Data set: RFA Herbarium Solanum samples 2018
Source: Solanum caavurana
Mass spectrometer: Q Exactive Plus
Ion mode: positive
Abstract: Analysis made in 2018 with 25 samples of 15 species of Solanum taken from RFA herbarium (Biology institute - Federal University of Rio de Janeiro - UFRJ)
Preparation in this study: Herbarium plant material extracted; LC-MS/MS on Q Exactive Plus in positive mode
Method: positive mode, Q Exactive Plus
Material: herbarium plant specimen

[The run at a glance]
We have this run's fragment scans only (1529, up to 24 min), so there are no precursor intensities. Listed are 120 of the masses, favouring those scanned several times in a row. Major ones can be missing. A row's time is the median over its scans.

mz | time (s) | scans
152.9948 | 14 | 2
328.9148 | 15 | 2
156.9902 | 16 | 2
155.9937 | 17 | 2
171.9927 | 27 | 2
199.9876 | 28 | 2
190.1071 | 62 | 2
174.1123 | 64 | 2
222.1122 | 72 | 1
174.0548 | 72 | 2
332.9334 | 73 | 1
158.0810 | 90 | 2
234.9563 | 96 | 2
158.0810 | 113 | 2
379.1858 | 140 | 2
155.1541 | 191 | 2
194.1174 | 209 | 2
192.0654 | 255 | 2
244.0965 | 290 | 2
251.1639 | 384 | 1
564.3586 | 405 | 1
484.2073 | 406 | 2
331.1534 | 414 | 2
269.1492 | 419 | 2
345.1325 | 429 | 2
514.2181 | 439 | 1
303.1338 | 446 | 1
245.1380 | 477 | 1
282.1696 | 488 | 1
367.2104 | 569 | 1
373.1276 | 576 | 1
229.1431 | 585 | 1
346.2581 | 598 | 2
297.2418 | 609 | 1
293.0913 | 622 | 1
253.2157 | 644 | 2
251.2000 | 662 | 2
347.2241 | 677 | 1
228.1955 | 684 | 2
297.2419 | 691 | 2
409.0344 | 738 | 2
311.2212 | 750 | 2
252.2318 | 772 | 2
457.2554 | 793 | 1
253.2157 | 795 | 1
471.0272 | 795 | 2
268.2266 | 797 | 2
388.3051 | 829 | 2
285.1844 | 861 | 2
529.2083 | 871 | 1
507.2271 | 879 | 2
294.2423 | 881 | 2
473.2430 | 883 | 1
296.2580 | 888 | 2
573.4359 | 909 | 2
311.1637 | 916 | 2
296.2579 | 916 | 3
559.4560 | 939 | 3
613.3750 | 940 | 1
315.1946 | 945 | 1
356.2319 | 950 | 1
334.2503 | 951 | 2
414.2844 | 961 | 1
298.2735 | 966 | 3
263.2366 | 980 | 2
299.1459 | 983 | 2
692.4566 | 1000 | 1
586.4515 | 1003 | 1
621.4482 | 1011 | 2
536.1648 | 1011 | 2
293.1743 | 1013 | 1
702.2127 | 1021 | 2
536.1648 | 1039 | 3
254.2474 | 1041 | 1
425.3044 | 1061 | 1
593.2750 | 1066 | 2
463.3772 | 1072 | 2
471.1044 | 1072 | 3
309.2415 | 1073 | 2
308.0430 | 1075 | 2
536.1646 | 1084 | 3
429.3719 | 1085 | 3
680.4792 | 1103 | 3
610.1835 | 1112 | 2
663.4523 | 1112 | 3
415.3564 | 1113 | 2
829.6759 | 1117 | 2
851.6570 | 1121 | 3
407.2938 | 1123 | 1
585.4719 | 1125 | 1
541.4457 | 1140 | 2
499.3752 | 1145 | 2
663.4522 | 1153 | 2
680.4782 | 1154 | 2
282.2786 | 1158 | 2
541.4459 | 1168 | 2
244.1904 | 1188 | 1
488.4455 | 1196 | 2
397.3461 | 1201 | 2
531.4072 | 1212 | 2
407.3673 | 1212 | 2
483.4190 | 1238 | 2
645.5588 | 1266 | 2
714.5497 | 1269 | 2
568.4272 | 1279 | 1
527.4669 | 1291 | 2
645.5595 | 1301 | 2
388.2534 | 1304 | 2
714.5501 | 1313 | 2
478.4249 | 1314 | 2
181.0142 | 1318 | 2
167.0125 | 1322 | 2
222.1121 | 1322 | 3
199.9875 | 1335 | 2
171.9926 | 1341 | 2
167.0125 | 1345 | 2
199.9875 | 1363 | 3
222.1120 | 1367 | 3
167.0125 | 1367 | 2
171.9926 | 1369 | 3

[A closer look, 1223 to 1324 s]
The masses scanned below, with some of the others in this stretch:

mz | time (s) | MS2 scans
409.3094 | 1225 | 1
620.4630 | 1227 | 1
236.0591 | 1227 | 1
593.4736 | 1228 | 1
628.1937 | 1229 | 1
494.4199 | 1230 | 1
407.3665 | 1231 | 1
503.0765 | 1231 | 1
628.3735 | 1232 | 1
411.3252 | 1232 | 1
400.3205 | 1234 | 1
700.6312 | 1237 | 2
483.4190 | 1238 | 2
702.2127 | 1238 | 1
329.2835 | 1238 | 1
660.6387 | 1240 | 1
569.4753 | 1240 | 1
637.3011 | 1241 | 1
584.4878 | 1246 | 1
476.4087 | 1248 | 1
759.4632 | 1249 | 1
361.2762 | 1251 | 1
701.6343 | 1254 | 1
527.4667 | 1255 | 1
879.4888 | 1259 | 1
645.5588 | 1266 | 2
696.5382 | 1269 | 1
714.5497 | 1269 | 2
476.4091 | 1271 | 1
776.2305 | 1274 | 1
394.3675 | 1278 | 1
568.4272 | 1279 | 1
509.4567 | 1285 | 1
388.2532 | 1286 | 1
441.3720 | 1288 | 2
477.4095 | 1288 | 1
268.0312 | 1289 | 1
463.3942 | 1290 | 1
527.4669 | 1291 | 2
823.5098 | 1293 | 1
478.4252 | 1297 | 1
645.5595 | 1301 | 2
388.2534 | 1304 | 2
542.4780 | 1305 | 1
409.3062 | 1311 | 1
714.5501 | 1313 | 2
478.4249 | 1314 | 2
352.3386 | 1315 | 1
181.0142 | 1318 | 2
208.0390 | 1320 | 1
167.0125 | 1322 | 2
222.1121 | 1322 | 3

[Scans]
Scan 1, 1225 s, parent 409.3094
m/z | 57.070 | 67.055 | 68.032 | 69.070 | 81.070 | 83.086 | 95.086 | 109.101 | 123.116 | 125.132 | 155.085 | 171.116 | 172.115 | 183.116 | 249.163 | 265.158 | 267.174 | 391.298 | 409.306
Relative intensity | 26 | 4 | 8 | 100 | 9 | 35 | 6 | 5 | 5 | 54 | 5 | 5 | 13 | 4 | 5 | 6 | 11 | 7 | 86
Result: Low-mass fragments fit 125.132 C9H17+, 95.086 C7H11+, 83.086 C6H11+, 81.070 C6H9+. No formula scored well. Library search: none.

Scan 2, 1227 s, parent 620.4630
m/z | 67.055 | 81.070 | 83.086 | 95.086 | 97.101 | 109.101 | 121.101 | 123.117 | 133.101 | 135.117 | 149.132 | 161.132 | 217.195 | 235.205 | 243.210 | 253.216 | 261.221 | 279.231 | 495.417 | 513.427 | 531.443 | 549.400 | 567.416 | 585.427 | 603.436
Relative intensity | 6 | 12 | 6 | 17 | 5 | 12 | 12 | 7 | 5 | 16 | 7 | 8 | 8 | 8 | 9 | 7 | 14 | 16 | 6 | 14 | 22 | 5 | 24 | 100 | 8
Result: Mass differences fit H2O + NH3 to 585.427. Low-mass fragments fit 161.132 C12H17+, 149.132 C11H17+, 135.117 C10H15+, 133.101 C10H13+, 123.117 C9H15+, 121.101 C9H13+, 109.101 C8H13+, 95.086 C7H11+, 83.086 C6H11+, 81.070 C6H9+, 67.055 C5H7+. Candidate ion formulas, none certain: C35H62N3O6+, score 0.47. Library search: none.

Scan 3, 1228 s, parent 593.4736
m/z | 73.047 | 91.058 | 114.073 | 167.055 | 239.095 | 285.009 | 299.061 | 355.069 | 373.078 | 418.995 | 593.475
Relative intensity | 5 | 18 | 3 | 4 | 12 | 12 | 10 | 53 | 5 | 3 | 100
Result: Reads as siloxane background ion.

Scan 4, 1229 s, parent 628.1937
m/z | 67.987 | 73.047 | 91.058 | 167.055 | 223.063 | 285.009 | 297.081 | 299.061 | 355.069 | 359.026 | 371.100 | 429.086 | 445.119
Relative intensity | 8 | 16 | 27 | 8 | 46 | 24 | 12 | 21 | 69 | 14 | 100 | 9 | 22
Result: Reads as siloxane background ion.

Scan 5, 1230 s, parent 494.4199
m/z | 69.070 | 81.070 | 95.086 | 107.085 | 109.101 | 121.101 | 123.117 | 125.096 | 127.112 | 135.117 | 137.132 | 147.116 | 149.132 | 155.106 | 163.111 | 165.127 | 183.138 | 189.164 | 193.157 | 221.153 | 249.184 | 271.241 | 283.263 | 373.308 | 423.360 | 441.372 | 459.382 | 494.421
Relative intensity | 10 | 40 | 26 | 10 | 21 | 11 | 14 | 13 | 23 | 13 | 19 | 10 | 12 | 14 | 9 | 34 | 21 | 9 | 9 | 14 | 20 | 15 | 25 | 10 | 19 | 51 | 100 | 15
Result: Tentative composition C30H56NO4+.
Annotated peaks: 69.070 C5H9+ | 81.070 C6H9+ | 95.086 C7H11+ | 107.085 C8H11+ | 109.101 C8H13+ | 121.101 C9H13+ | 123.117 C9H15+ | 125.096 C8H13O+ | 127.112 C8H15O+ | 135.117 C10H15+ | 137.132 C10H17+ | 147.116 C11H15+ | 149.132 C11H17+ | 155.106 C9H15O2+ | 163.111 C11H15O+ | 165.127 C11H17O+ | 183.138 C11H19O2+ | 189.164 C14H21+ | 221.153 C14H21O2+ | 249.184 C16H25O2+ | 271.241 C20H31+ | 283.263 C18H35O2+ | 441.372 C30H49O2+ (2 H2O + NH3 lost) | 459.382 C30H51O3+ (H2O + NH3 lost) | 494.421 C30H56NO4+ precursor
Ranked candidates for C30H52O4 [M+NH4]+: Panaxatriol, CC1(C)CCCC(C)(C2CCC3(C)C2C(O)CC2C4(C)CCC(O)C(C)(C)C4C(O)CC23C)O1 (0.36) | CC(C(O)CCC(C)(C)O)C1CCC2(C)C3=C(CCC12C)C1(C)CC(O)C(O)C(C)(C)C1CC3 (0.06) | CC(O)(CCC1OC1(C)C)C1CCC2(C)C1C(O)CC1C3(C)CCC(O)C(C)(C)C3CCC12C (0.06) | something else (0.52)

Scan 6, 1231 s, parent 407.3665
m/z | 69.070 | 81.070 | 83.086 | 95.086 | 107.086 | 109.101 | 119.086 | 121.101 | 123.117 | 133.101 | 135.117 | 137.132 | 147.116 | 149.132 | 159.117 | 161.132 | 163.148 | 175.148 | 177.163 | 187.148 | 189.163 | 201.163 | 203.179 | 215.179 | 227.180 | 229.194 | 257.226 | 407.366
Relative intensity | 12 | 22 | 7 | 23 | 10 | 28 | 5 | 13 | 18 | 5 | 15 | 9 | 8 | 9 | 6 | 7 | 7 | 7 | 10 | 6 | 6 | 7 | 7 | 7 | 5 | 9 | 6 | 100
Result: The ion is C30H47+.
Annotated peaks: 69.070 C5H9+ | 81.070 C6H9+ | 83.086 C6H11+ | 95.086 C7H11+ | 107.086 C8H11+ | 109.101 C8H13+ | 119.086 C9H11+ | 121.101 C9H13+ | 123.117 C9H15+ | 133.101 C10H13+ | 135.117 C10H15+ | 137.132 C10H17+ | 147.116 C11H15+ | 149.132 C11H17+ | 159.117 C12H15+ | 161.132 C12H17+ | 163.148 C12H19+ | 175.148 C13H19+ | 177.163 C13H21+ | 187.148 C14H19+ | 189.163 C14H21+ | 201.163 C15H21+ | 203.179 C15H23+ | 215.179 C16H23+ (C14H24 lost) | 227.180 C17H23+ (C13H24 lost) | 229.194 C17H25+ (C13H22 lost) | 257.226 C19H29+ (C11H18 lost) | 407.366 C30H47+ precursor

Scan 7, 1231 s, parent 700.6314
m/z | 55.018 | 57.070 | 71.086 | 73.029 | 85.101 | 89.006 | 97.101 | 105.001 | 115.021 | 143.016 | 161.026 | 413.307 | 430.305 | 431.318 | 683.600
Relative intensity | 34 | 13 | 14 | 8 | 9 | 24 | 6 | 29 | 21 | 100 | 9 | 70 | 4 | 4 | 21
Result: Low-mass fragments fit 97.101 C7H13+, 85.101 C6H13+, 71.086 C5H11+. No formula scored well. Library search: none.

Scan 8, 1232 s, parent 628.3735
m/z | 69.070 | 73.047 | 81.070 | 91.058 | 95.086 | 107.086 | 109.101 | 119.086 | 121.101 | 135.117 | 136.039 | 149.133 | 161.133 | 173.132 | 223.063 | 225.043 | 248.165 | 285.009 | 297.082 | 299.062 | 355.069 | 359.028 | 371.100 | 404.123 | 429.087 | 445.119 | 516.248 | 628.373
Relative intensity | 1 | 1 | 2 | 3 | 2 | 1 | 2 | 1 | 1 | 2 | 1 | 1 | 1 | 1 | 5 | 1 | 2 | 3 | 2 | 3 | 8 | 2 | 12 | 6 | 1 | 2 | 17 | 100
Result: Reads as siloxane background ion.

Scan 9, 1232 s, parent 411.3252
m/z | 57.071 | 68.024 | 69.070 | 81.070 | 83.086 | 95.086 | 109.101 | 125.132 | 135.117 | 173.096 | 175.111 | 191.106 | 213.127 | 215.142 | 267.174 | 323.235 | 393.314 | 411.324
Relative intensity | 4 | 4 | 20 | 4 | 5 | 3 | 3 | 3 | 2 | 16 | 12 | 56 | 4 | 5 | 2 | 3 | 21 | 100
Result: The ion is C28H43O2+.
Annotated peaks: 57.071 C4H9+ | 69.070 C5H9+ | 81.070 C6H9+ | 83.086 C6H11+ | 95.086 C7H11+ | 109.101 C8H13+ | 125.132 C9H17+ | 135.117 C10H15+ | 173.096 C12H13O+ | 175.111 C12H15O+ | 191.106 C12H15O2+ | 213.127 C15H17O+ (C13H26O lost) | 215.142 C15H19O+ (C13H24O lost) | 267.174 C19H23O+ (C9H20O lost) | 393.314 C28H41O+ (H2O lost) | 411.324 C28H43O2+ precursor
Ranked candidates: Ergosterol peroxide, CC(C)C(C)C=CC(C)C1CCC2C1(C)CCC1C23C=CC2(CC(O)CCC12C)OO3 as [M+H-H2O]+ (0.26) | C=C(CCC(C)C1CCC2C3=C(CCC21C)C1(C)CCC(O)CC1=CC3=O)C(C)C as [M+H]+ (in silico) (0.12) | something else (0.62)

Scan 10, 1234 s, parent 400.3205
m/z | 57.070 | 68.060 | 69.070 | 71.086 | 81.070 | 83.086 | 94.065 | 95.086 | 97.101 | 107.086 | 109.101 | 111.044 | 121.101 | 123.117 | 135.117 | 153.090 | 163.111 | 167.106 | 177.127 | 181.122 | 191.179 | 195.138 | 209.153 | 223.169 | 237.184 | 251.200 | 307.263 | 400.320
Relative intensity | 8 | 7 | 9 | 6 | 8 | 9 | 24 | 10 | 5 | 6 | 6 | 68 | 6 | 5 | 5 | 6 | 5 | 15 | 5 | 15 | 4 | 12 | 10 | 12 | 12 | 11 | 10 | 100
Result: Tentative composition C26H42NO2+.
Annotated peaks: 57.070 C4H9+ | 69.070 C5H9+ | 71.086 C5H11+ | 81.070 C6H9+ | 83.086 C6H11+ | 94.065 C6H8N+ | 95.086 C7H11+ | 97.101 C7H13+ | 107.086 C8H11+ | 109.101 C8H13+ | 111.044 C6H7O2+ | 121.101 C9H13+ | 123.117 C9H15+ | 135.117 C10H15+ | 153.090 C9H13O2+ | 163.111 C11H15O+ | 167.106 C10H15O2+ | 177.127 C12H17O+ | 181.122 C11H17O2+ | 191.179 C14H23+ | 195.138 C12H19O2+ | 209.153 C13H21O2+ (C13H21N lost) | 223.169 C14H23O2+ (C12H19N lost) | 237.184 C15H25O2+ (C11H17N lost) | 251.200 C16H27O2+ (C10H15N lost) | 307.263 C20H35O2+ (C6H7N lost) | 400.320 C26H42NO2+ precursor

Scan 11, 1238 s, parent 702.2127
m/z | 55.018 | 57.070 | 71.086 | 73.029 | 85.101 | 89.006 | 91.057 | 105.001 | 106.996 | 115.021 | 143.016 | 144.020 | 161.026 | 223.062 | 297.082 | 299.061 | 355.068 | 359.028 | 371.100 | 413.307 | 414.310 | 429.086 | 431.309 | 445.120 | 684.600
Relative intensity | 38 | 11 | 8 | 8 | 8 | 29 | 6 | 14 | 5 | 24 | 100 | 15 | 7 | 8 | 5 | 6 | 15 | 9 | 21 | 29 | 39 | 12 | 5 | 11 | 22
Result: Reads as siloxane background ion. This scan alone may not settle the call.

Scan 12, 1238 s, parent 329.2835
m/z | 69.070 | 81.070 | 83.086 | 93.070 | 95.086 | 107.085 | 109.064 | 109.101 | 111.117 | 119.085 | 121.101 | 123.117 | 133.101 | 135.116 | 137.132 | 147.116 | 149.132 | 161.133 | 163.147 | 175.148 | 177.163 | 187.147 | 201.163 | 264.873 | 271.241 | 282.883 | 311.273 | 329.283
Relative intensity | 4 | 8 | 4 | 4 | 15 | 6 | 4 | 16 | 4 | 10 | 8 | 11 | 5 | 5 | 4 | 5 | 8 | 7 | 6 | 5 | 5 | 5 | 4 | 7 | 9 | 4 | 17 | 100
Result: The ion is C23H37O+.
Annotated peaks: 69.070 C5H9+ | 81.070 C6H9+ | 83.086 C6H11+ | 93.070 C7H9+ | 95.086 C7H11+ | 107.085 C8H11+ | 109.064 C7H9O+ | 109.101 C8H13+ | 111.117 C8H15+ | 119.085 C9H11+ | 121.101 C9H13+ | 123.117 C9H15+ | 133.101 C10H13+ (C13H24O lost) | 135.116 C10H15+ (C13H22O lost) | 137.132 C10H17+ (C13H20O lost) | 147.116 C11H15+ (C12H22O lost) | 149.132 C11H17+ (C12H20O lost) | 161.133 C12H17+ (C11H20O lost) | 163.147 C12H19+ (C11H18O lost) | 175.148 C13H19+ (C10H18O lost) | 177.163 C13H21+ (C10H16O lost) | 187.147 C14H19+ (C9H18O lost) | 201.163 C15H21+ (C8H16O lost) | 271.241 C20H31+ (C3H6O lost) | 311.273 C23H35+ (H2O lost) | 329.283 C23H37O+ precursor

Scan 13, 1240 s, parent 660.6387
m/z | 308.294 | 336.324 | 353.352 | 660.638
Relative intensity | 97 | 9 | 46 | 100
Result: Likely formula C42H82N3O2 ([M]+, ion C42H82N3O2+).
Annotated peaks: 308.294 C20H38NO+ | 353.352 C22H45N2O+ | 660.638 C42H82N3O2+ precursor
Ranked candidates: dimethyl-bis[2-[[(Z)-octadec-9-enoyl]amino]ethyl]azanium, CCCCCCCCC=CCCCCCCCC(=O)NCC[N+](C)(C)CCNC(=O)CCCCCCCC=CCCCCCCCC as [M]+ (0.24) | CCCCCCCCC=CCCCCCCCC(=O)NCCN(CC)CCNC(=O)CCCCCCCC=CCCCCCCCC as [M+H]+ (0.05) | something else (0.71)

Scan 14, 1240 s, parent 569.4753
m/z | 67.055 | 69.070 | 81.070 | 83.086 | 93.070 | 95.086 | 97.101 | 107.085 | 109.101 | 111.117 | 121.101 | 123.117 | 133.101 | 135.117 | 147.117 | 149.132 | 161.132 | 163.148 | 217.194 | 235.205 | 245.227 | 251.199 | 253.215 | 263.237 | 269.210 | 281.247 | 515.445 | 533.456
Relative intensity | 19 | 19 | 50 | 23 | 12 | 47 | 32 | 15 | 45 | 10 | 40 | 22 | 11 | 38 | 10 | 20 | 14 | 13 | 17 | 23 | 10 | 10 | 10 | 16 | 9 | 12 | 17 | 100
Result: Mass differences fit 3 H2O to 515.445. Candidate ion formulas, none certain: C34H65O6+, score 0.87. The first would be C34H64O6 as [M+H]+. If C34H65O6+: assigned product ions: 533.456 C34H61O4+, 515.445 C34H59O3+, 281.247 C18H33O2+, 269.210 C16H29O3+, 263.237 C18H31O+, 253.215 C16H29O2+, 251.199 C16H27O2+, 245.227 C18H29+, 235.205 C16H27O+, 217.194 C16H25+, 163.148 C12H19+, 161.132 C12H17+, 149.132 C11H17+, 147.117 C11H15+, 135.117 C10H15+, 133.101 C10H13+, 123.117 C9H15+, 121.101 C9H13+, 111.117 C8H15+, 109.101 C8H13+, 107.085 C8H11+, 97.101 C7H13+, 95.086 C7H11+, 93.070 C7H9+, 83.086 C6H11+, 81.070 C6H9+, 69.070 C5H9+, 67.055 C5H7+. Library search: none.

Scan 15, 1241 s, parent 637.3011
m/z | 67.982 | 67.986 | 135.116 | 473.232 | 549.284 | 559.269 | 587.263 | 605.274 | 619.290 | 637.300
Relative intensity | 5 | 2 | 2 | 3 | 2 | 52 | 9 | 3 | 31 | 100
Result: Likely formula C37H40N4O6 ([M+H]+, ion C37H41N4O6+). Class: Tetrapyrroles and derivatives.
Annotated peaks: 135.116 C10H15+ | 549.284 C34H37N4O3+ (C3H4O3 lost) | 559.269 C35H35N4O3+ (C2H6O3 lost) | 587.263 C36H35N4O4+ | 605.274 C36H37N4O5+ (CH4O lost) | 619.290 C37H39N4O5+ (H2O lost) | 637.300 C37H41N4O6+ precursor

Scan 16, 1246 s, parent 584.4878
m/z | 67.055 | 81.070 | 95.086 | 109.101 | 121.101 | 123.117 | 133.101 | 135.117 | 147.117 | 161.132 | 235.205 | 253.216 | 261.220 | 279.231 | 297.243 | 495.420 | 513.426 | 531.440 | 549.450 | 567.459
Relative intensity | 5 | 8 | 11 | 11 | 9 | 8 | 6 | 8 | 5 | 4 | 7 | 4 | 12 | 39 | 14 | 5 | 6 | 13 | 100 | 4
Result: Tentative composition C34H66NO6+.
Annotated peaks: 67.055 C5H7+ | 81.070 C6H9+ | 95.086 C7H11+ | 109.101 C8H13+ | 121.101 C9H13+ | 123.117 C9H15+ | 133.101 C10H13+ | 135.117 C10H15+ | 147.117 C11H15+ | 161.132 C12H17+ | 235.205 C16H27O+ | 253.216 C16H29O2+ | 261.220 C18H29O+ | 279.231 C18H31O2+ | 297.243 C18H33O3+ | 495.420 C34H55O2+ | 531.440 C34H59O4+ (2 H2O + NH3 lost) | 549.450 C34H61O5+ (H2O + NH3 lost)
Ranked candidates for C34H62O6 [M+NH4]+: murisolinone, CCCCCCCCCCCC(O)C1CCC(C(O)CCCCCCCCCCC2CC(CC(C)=O)C(=O)O2)O1 (0.11) | something else (0.89)

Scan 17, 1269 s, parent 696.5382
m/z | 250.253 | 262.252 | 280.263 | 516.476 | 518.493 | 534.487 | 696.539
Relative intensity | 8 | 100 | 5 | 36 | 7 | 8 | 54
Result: Likely formula C40H73NO8 ([M+H]+, ion C40H74NO8+). Class: Sphingolipids.
Annotated peaks: 250.253 C17H32N+ | 262.252 C18H32N+ | 280.263 C18H34NO+ | 516.476 C34H62NO2+ (C6H12O6 lost) | 518.493 C34H64NO2+ (C6H10O6 lost) | 534.487 C34H64NO3+ (C6H10O5 lost) | 696.539 C40H74NO8+ precursor

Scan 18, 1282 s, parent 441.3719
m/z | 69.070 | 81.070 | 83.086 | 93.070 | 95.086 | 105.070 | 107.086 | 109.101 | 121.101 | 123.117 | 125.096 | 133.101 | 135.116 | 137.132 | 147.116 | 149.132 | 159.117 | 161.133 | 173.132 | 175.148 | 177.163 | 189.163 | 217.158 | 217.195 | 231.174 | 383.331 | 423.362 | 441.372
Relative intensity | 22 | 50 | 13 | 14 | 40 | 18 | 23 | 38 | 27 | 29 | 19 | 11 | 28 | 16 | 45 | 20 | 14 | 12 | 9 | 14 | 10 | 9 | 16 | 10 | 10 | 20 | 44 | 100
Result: Likely formula C30H48O2 ([M+H]+, ion C30H49O2+).
Annotated peaks: 69.070 C5H9+ | 81.070 C6H9+ | 83.086 C6H11+ | 93.070 C7H9+ | 95.086 C7H11+ | 105.070 C8H9+ | 107.086 C8H11+ | 109.101 C8H13+ | 121.101 C9H13+ | 123.117 C9H15+ | 125.096 C8H13O+ | 133.101 C10H13+ | 135.116 C10H15+ | 137.132 C10H17+ | 147.116 C11H15+ | 149.132 C11H17+ | 159.117 C12H15+ | 161.133 C12H17+ | 173.132 C13H17+ | 175.148 C13H19+ | 177.163 C13H21+ | 189.163 C14H21+ | 217.158 C15H21O+ | 217.195 C16H25+ | 231.174 C16H23O+ | 383.331 C27H43O+ (C3H6O lost) | 423.362 C30H47O+ (H2O lost) | 441.372 C30H49O2+ precursor
Ranked candidates for C30H48O2 [M+H]+: allobetulone, CC1(C)CCC23CCC4(C)C(CCC5C6(C)CCC(=O)C(C)(C)C6CCC54C)C2C1OC3 (0.08) | Canophyllal, CC1C(=O)CCC2C1(C)CCC1C2(C)CCC2(C)C3CC(C)(C)CCC3(C=O)CCC12C (0.06) | something else (0.86)

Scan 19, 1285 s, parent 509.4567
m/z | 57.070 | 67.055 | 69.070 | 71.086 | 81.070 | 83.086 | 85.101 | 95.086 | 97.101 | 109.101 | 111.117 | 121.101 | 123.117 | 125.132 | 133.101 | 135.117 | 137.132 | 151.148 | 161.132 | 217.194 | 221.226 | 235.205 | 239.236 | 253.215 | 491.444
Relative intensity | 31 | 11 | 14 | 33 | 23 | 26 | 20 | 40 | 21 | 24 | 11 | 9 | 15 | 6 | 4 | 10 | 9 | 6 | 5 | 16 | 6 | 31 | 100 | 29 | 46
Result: The ion is C32H61O4+.
Annotated peaks: 57.070 C4H9+ | 67.055 C5H7+ | 69.070 C5H9+ | 71.086 C5H11+ | 81.070 C6H9+ | 83.086 C6H11+ | 85.101 C6H13+ | 95.086 C7H11+ | 97.101 C7H13+ | 109.101 C8H13+ | 111.117 C8H15+ | 121.101 C9H13+ | 123.117 C9H15+ | 125.132 C9H17+ | 133.101 C10H13+ | 135.117 C10H15+ | 137.132 C10H17+ | 151.148 C11H19+ | 161.132 C12H17+ | 217.194 C16H25+ | 221.226 C16H29+ | 235.205 C16H27O+ | 239.236 C16H31O+ | 253.215 C16H29O2+ | 491.444 C32H59O3+ (H2O lost)

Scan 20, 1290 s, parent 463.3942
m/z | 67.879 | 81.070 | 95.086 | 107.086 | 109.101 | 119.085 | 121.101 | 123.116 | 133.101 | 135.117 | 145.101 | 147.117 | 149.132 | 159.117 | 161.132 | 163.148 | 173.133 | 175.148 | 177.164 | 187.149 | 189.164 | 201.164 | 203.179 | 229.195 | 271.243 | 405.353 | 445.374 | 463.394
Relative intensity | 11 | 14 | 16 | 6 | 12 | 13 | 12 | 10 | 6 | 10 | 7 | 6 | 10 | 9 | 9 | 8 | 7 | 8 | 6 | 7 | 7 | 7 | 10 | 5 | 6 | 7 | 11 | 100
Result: Best formula C33H50O as [M+H]+; not identified further.
Annotated peaks: 81.070 C6H9+ | 95.086 C7H11+ | 107.086 C8H11+ | 109.101 C8H13+ | 119.085 C9H11+ | 121.101 C9H13+ | 123.116 C9H15+ | 133.101 C10H13+ | 135.117 C10H15+ | 145.101 C11H13+ | 147.117 C11H15+ | 149.132 C11H17+ | 159.117 C12H15+ | 161.132 C12H17+ | 163.148 C12H19+ | 173.133 C13H17+ | 175.148 C13H19+ | 177.164 C13H21+ | 187.149 C14H19+ | 189.164 C14H21+ | 201.164 C15H21+ | 203.179 C15H23+ | 229.195 C17H25+ | 463.394 C33H51O+ precursor

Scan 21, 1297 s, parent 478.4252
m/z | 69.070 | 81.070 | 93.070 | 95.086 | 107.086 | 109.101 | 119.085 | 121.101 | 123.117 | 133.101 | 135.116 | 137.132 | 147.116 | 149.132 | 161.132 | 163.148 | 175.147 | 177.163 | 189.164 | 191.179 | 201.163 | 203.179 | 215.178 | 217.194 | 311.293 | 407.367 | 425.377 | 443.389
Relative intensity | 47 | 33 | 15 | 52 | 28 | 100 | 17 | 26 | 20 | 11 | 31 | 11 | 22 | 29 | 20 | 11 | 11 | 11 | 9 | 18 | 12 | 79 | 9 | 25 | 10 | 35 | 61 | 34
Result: Likely formula C30H52O3 ([M+NH4]+, ion C30H56NO3+).
Annotated peaks: 69.070 C5H9+ | 81.070 C6H9+ | 93.070 C7H9+ | 95.086 C7H11+ | 107.086 C8H11+ | 109.101 C8H13+ | 119.085 C9H11+ | 121.101 C9H13+ | 123.117 C9H15+ | 133.101 C10H13+ | 135.116 C10H15+ | 137.132 C10H17+ | 147.116 C11H15+ | 149.132 C11H17+ | 161.132 C12H17+ | 163.148 C12H19+ | 175.147 C13H19+ | 177.163 C13H21+ | 189.164 C14H21+ | 191.179 C14H23+ | 201.163 C15H21+ | 203.179 C15H23+ | 217.194 C16H25+ | 407.367 C30H47+ | 425.377 C30H49O+ (2 H2O + NH3 lost) | 443.389 C30H51O2+ (H2O + NH3 lost)
Ranked candidates for C30H52O3 [M+NH4]+: Protopanaxadiol, CC(C)=CCCC(C)(O)C1CCC2(C)C1C(O)CC1C3(C)CCC(O)C(C)(C)C3CCC12C (0.16) | Cycloartane-3,24,25-triol, CC(CCC(O)C(C)(C)O)C1CCC2(C)C3CCC4C(C)(C)C(O)CCC45CC35CCC12C (0.06) | CC(=CCCC=C(C)CCC1C2(C)CCC(O2)C1(C)C)CCC=C(C)CCC(O)C(C)(C)O (0.04) | Panaxadiol, CC1(C)CCCC(C)(C2CCC3(C)C2C(O)CC2C4(C)CCC(O)C(C)(C)C4CCC23C)O1 (0.04) | something else (0.70)

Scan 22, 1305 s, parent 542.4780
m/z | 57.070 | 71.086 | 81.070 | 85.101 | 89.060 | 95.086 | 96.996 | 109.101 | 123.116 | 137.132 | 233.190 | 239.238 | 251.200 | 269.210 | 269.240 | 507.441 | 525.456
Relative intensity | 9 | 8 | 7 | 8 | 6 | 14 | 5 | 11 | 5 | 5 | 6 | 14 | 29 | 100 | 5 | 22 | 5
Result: Likely formula C32H60O5 ([M+NH4]+, ion C32H64NO5+).
Annotated peaks: 57.070 C4H9+ | 71.086 C5H11+ | 81.070 C6H9+ | 85.101 C6H13+ | 95.086 C7H11+ | 109.101 C8H13+ | 123.116 C9H15+ | 137.132 C10H17+ | 233.190 C16H25O+ | 239.238 C16H31O+ | 251.200 C16H27O2+ | 269.210 C16H29O3+ | 507.441 C32H59O4+ (H2O + NH3 lost)

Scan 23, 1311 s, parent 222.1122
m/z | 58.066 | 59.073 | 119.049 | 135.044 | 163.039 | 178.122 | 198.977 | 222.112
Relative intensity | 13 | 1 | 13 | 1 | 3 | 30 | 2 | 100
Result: The ion is C12H16NO3+.
Annotated peaks: 58.066 C3H8N+ (C9H8O3 lost) | 119.049 C8H7O+ (C4H9NO2 lost) | 135.044 C8H7O2+ (C4H9NO lost) | 163.039 C9H7O3+ (C3H9N lost) | 178.122 C11H16NO+ (CO2 lost) | 222.112 C12H16NO3+ precursor
Ranked candidates for C12H16NO3 [M]+: C[N+](C)(C)CC(=O)c1ccc(C(=O)O)cc1 (in silico) (0.09) | C[N+](C)(C)C(C(=O)O)C(=O)c1ccccc1 (in silico) (0.07) | something else (0.84)

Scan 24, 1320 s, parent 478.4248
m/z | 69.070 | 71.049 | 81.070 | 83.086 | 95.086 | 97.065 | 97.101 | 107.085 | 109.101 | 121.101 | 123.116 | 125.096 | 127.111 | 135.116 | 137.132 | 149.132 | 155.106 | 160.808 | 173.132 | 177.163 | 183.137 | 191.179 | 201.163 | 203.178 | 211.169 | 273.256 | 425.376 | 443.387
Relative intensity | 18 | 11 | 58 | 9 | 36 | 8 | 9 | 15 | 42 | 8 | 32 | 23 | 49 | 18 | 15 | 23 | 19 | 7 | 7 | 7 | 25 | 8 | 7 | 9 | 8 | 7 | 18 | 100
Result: Tentatively Panaxadiol, CC1(C)CCCC(C)(C2CCC3(C)C2C(O)CC2C4(C)CCC(O)C(C)(C)C4CCC23C)O1 or a related isomer (C30H52O3, [M+NH4]+).
Annotated peaks: 69.070 C5H9+ | 71.049 C4H7O+ | 81.070 C6H9+ | 83.086 C6H11+ | 95.086 C7H11+ | 97.065 C6H9O+ | 97.101 C7H13+ | 107.085 C8H11+ | 109.101 C8H13+ | 121.101 C9H13+ | 123.116 C9H15+ | 125.096 C8H13O+ | 127.111 C8H15O+ | 135.116 C10H15+ | 137.132 C10H17+ | 149.132 C11H17+ | 155.106 C9H15O2+ | 173.132 C13H17+ | 177.163 C13H21+ | 183.137 C11H19O2+ | 191.179 C14H23+ | 201.163 C15H21+ | 203.178 C15H23+ | 211.169 C13H23O2+ | 425.376 C30H49O+ (2 H2O + NH3 lost) | 443.387 C30H51O2+ (H2O + NH3 lost)
Ranked candidates for C30H52O3 [M+NH4]+: Panaxadiol, CC1(C)CCCC(C)(C2CCC3(C)C2C(O)CC2C4(C)CCC(O)C(C)(C)C4CCC23C)O1 (0.29) | CC(C)=CCCC(C)=CCCC(C)=CCCC=C(C)CCC(O)C1(C)CCC(C(C)(C)O)O1 (0.08) | something else (0.63)

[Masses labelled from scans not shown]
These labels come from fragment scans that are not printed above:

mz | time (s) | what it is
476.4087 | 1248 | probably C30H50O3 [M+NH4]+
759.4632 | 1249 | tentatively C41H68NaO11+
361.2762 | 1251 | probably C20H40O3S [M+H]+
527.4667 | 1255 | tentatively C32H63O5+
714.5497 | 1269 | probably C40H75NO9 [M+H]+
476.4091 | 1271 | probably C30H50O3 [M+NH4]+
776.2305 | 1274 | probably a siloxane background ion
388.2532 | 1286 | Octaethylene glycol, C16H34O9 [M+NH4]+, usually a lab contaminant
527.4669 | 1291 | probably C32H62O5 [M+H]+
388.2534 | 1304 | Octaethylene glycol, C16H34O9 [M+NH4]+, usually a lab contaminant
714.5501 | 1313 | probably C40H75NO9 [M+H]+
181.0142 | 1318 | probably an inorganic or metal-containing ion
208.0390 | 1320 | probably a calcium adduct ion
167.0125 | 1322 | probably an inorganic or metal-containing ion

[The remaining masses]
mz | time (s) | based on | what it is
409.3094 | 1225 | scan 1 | unlabelled
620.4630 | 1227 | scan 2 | unlabelled
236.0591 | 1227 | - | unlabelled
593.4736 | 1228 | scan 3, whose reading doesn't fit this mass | unlabelled
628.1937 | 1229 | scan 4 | probably a siloxane background ion
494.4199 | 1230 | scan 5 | tentatively C30H56NO4+
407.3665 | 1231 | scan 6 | C30H47+
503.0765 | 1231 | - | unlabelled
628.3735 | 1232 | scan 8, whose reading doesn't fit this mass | unlabelled
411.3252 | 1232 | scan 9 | C28H43O2+
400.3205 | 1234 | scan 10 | tentatively C26H42NO2+
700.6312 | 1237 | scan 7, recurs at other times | unlabelled (perhaps background, or a peak's tail)
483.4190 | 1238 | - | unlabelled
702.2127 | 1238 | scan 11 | probably a siloxane background ion
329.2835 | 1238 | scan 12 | C23H37O+
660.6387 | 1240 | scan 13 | probably C42H82N3O2 [M]+
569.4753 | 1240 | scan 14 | unlabelled
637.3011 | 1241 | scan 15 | probably C37H40N4O6 [M+H]+
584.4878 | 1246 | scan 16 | tentatively C34H66NO6+
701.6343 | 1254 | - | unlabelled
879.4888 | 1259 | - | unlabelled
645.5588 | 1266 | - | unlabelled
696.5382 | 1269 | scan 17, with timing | probably [M+H-H2O]+ of the molecule that gives 714.5497 (C40H75NO9)
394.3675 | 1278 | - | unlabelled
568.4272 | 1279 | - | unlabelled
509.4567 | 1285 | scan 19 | C32H61O4+
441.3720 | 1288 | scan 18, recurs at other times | probably C30H48O2 [M+H]+ (perhaps background, or a peak's tail)
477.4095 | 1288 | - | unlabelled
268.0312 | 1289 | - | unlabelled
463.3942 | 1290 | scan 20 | probably C33H50O [M+H]+
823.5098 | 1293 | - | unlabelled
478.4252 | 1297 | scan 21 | probably C30H52O3 [M+NH4]+
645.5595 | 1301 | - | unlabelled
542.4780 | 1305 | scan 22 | probably C32H60O5 [M+NH4]+
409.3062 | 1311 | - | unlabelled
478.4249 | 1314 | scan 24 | tentatively Panaxadiol or an isomer, C30H52O3 [M+NH4]+
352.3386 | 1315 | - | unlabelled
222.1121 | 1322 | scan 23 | C12H16NO3+

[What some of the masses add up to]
- At 1269 s, 2 masses probably come from one molecule, C40H75NO9: 714.5497 [M+H]+ and 696.5382 [M+H-H2O]+.